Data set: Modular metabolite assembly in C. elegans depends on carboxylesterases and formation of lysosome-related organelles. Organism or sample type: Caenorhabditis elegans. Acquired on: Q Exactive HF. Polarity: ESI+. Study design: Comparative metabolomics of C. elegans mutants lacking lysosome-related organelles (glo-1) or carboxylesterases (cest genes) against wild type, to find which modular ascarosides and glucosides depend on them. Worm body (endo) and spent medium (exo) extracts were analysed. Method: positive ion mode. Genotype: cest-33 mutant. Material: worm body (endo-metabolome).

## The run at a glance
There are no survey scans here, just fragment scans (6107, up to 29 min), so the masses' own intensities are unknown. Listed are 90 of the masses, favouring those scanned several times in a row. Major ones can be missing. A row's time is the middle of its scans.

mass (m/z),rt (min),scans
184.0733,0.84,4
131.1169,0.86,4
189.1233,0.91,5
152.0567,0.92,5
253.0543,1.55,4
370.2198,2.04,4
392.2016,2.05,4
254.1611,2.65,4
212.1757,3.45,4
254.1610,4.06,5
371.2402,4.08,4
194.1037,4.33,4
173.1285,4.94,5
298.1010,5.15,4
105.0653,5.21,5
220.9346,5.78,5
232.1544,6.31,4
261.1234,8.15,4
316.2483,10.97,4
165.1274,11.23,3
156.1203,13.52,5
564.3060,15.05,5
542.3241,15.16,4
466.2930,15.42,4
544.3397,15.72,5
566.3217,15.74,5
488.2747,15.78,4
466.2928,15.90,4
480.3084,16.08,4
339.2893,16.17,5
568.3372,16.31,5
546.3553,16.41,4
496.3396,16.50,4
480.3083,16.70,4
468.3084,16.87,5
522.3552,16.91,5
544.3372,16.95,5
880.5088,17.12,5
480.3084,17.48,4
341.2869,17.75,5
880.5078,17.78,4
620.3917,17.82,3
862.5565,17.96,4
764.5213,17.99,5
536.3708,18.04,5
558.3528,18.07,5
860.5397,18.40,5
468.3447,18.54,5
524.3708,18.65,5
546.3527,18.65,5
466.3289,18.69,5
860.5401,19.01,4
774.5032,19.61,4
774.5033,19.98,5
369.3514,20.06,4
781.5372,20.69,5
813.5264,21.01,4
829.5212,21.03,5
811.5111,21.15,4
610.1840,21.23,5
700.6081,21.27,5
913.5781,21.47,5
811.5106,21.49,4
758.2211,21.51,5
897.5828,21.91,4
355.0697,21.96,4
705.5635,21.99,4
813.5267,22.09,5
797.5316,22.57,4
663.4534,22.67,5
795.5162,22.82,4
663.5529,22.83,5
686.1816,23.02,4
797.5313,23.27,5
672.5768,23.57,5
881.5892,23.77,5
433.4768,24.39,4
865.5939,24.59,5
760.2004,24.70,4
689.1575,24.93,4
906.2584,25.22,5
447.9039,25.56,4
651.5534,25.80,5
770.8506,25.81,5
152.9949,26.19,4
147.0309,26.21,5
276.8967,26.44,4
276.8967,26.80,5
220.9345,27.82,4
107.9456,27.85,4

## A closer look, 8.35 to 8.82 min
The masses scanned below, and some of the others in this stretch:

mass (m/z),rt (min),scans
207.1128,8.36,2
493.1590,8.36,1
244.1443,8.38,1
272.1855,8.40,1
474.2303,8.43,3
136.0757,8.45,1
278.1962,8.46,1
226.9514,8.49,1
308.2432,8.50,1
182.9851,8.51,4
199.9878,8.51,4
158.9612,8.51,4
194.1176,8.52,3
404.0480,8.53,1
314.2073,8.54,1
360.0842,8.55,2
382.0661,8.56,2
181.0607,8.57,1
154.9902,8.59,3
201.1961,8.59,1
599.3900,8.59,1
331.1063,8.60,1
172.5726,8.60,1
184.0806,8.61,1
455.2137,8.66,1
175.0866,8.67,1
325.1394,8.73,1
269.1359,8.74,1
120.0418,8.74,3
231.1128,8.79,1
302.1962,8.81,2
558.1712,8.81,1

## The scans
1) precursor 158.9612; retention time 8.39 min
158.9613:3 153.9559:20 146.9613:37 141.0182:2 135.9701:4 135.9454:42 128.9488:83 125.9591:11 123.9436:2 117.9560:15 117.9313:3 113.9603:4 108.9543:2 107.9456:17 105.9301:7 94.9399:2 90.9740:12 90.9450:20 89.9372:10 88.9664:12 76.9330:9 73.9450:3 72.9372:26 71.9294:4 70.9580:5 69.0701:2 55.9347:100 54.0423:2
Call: Reads as inorganic or metal-containing ion.

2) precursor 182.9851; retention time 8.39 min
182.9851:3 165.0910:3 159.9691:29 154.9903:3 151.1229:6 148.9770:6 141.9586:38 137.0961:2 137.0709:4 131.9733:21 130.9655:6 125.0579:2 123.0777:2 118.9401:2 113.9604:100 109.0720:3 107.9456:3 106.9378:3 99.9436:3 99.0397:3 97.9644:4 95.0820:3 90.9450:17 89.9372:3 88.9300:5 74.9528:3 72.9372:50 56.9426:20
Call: Reads as inorganic or metal-containing ion.

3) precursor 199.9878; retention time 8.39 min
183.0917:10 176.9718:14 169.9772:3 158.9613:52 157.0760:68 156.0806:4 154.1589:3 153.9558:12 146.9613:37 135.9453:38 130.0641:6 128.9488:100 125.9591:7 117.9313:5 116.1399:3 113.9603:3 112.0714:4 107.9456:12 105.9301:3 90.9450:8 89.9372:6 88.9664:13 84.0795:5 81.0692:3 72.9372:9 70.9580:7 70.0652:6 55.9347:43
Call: Reads as inorganic or metal-containing ion.

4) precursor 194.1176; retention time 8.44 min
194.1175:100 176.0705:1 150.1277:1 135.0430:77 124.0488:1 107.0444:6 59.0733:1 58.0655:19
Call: Tentatively (4-carboxyphenyl)methyl-trimethylazanium, C[N+](C)(C)Cc1ccc(C(=O)O)cc1 (C11H16NO2, [M]+).
Fragment ions: 194.1175: precursor; 135.0430: C8H7O2+ (loss of C3H9N); 58.0655: C3H8N+
Possible structures for C11H16NO2 [M]+ (probability): (4-carboxyphenyl)methyl-trimethylazanium, C[N+](C)(C)Cc1ccc(C(=O)O)cc1 0.58; (3-carboxyphenyl)methyl-trimethylazanium, C[N+](C)(C)Cc1cccc(C(=O)O)c1 0.06; not listed 0.36

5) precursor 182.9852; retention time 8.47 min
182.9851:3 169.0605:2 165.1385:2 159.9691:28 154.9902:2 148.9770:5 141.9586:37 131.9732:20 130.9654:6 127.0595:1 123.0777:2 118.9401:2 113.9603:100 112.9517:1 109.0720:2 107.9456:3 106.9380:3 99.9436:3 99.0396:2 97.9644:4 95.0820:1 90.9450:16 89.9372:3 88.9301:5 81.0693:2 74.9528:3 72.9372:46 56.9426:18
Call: Reads as inorganic or metal-containing ion.

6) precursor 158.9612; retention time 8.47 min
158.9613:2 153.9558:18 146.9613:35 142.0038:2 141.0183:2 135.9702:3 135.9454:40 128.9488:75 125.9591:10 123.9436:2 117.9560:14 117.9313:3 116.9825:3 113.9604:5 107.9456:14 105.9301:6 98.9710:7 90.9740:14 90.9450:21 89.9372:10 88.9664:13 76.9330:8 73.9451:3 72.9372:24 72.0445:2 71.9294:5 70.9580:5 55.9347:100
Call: Reads as inorganic or metal-containing ion.

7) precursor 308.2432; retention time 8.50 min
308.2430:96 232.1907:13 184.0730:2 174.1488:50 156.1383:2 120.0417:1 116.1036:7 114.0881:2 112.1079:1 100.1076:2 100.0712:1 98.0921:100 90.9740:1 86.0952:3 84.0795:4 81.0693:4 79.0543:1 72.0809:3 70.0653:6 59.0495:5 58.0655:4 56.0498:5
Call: C15H34NO5+; most likely C15H33NO5 as [M+H]+. No structure assigned.

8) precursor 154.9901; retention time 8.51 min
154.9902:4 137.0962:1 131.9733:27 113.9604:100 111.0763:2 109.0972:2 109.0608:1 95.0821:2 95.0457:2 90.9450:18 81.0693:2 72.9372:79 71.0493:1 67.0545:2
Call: Reads as inorganic or metal-containing ion.

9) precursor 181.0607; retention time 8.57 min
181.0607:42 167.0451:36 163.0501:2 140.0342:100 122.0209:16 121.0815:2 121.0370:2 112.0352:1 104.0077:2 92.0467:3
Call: Ion formula C8H9N2O3+; adduct and structure open.
Fragment ions: 181.0607: precursor; 167.0451: C7H7N2O3+ (loss of CH2); 140.0342: C6H6NO3+ (loss of C2H3N)

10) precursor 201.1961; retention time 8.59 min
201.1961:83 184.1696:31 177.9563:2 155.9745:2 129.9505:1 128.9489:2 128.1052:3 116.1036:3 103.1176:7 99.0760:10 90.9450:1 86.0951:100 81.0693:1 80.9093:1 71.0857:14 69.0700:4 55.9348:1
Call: Ion formula C11H25N2O+; adduct and structure open. This ion alone may not settle the call.
Fragment ions: 201.1961: precursor; 184.1696: C11H22NO+ (loss of NH3); 86.0951: C5H12N+; 71.0857: C5H11+

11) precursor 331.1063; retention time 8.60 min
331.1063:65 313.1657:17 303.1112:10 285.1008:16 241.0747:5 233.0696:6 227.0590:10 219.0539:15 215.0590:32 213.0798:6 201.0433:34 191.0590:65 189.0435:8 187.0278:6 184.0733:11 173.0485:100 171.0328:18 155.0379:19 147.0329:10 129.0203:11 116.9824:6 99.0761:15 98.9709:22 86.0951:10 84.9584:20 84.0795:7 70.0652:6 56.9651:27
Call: Likely calcium adduct ion: CaC13H23O7+.

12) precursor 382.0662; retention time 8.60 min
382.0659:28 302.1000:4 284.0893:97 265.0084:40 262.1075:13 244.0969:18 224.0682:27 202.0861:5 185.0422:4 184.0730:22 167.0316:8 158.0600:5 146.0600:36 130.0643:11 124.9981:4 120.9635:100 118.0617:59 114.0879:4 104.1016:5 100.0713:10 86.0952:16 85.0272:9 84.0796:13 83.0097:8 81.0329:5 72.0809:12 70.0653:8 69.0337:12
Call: Ion formula C14H18NNaO8P+; adduct and structure open. This ion alone may not settle the call.

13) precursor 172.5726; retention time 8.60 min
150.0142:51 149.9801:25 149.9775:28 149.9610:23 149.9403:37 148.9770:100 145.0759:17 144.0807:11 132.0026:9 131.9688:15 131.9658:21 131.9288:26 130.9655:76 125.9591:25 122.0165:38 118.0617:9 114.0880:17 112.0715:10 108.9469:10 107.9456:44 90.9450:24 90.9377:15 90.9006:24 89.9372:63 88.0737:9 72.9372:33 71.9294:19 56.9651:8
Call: Reads as inorganic or metal-containing ion.

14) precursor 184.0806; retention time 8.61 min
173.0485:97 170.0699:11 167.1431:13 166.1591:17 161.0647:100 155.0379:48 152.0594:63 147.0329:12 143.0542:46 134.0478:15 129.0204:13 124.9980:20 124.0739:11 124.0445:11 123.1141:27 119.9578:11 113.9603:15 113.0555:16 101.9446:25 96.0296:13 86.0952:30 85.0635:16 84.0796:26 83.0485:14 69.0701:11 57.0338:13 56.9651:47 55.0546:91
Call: No formula scored well. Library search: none.

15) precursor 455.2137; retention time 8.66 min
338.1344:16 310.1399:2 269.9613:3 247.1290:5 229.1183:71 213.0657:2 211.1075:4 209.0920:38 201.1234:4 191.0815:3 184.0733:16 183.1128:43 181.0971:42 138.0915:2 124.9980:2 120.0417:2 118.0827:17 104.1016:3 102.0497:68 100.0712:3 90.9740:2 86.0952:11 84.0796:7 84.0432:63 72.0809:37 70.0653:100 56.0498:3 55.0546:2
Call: C20H31N4O8+; most likely C20H30N4O8 as [M+H]+. No structure assigned.
Fragment ions: 338.1344: C17H22O7+•; 211.1075: C10H15N2O3+; 209.0920: C10H13N2O3+; 183.1128: C9H15N2O2+; 181.0971: C9H13N2O2+; 86.0952: C5H12N+; 84.0796: C5H10N+; 84.0432: C4H6NO+; 72.0809: C4H10N+; 70.0653: C4H8N+
Possible structures for C20H32N4O9 [M+H-H2O]+ (probability): CC(C)C(NC(=O)C(CCC(=O)O)NC(=O)C1CCCN1C(=O)C(N)CCC(=O)O)C(=O)O (in silico) 0.10; not listed 0.90

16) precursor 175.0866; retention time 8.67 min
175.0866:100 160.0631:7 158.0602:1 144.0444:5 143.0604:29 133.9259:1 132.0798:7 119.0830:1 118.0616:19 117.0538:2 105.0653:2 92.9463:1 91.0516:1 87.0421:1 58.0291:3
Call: C10H11N2O+; most likely C10H10N2O as [M+H]+. No structure assigned.
Fragment ions: 175.0866: precursor; 160.0631: C9H8N2O+•; 144.0444: C9H6NO+ (loss of CH5N); 143.0604: C9H7N2+ (loss of CH4O); 132.0798: C9H10N+ (loss of HNCO); 58.0291: C2H4NO+

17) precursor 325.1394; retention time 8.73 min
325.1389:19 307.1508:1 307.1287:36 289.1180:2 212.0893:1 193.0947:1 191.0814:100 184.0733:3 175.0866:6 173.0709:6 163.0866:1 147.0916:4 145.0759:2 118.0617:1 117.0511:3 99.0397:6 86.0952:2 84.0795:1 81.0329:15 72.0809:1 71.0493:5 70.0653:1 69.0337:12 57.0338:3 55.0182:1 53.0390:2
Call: [M+H]+ of C15H20N2O6: Quinoxalinedione + 2Methyl +, Cc1cc2[nH]c(=O)c(=O)n(CC(O)C(O)C(O)CO)c2cc1C, or an isomer much like it. Likely class: Diazanaphthalenes.
Fragment ions: 325.1389: precursor; 191.0814: C10H11N2O2+; 175.0866: C10H11N2O+; 173.0709: C10H9N2O+; 147.0916: C9H11N2+; 81.0329: C5H5O+; 71.0493: C4H7O+; 69.0337: C4H5O+
Possible structures for C15H20N2O6 [M+H]+ (probability): Quinoxalinedione + 2Methyl +, Cc1cc2[nH]c(=O)c(=O)n(CC(O)C(O)C(O)CO)c2cc1C 0.42; not listed 0.58

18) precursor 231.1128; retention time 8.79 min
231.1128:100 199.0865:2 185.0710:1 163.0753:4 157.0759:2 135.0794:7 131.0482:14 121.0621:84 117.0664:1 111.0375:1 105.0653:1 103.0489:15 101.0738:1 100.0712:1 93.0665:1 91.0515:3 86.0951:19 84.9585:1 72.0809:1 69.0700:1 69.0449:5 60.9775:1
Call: Ion formula C13H15N2O2+; adduct and structure open. This ion alone may not settle the call.

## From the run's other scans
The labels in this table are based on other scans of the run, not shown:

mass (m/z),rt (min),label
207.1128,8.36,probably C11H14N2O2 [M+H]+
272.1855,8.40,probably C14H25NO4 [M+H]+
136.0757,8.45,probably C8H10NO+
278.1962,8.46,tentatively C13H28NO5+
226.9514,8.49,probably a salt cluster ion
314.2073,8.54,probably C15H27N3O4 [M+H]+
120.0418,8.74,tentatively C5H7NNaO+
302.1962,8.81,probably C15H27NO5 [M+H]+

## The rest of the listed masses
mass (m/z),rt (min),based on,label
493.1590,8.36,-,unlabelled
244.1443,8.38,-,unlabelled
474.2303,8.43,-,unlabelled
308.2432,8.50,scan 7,probably C15H33NO5 [M+H]+
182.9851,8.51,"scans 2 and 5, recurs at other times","probably an inorganic or metal-containing ion (perhaps background, or a peak's tail)"
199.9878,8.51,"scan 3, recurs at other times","probably an inorganic or metal-containing ion (perhaps background, or a peak's tail)"
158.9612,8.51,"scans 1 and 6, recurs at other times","probably an inorganic or metal-containing ion (perhaps background, or a peak's tail)"
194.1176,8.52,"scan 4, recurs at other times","tentatively (4-carboxyphenyl)methyl-trimethylazanium, C11H16NO2 [M]+, usually a lab contaminant (perhaps background, or a peak's tail)"
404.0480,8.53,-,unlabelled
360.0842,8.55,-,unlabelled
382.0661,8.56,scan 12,probably C14H18NNaO8P+
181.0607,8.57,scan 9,C8H9N2O3+
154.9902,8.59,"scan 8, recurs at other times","probably an inorganic or metal-containing ion (perhaps background, or a peak's tail)"
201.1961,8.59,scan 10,probably C11H25N2O+
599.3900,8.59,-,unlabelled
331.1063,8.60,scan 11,probably a calcium adduct ion
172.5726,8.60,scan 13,probably an inorganic or metal-containing ion
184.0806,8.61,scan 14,unlabelled
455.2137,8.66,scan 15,probably C20H30N4O8 [M+H]+
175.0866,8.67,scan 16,probably C10H10N2O [M+H]+
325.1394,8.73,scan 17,"Quinoxalinedione + 2Methyl + or an isomer, C15H20N2O6 [M+H]+"
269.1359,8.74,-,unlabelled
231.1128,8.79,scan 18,probably C13H15N2O2+
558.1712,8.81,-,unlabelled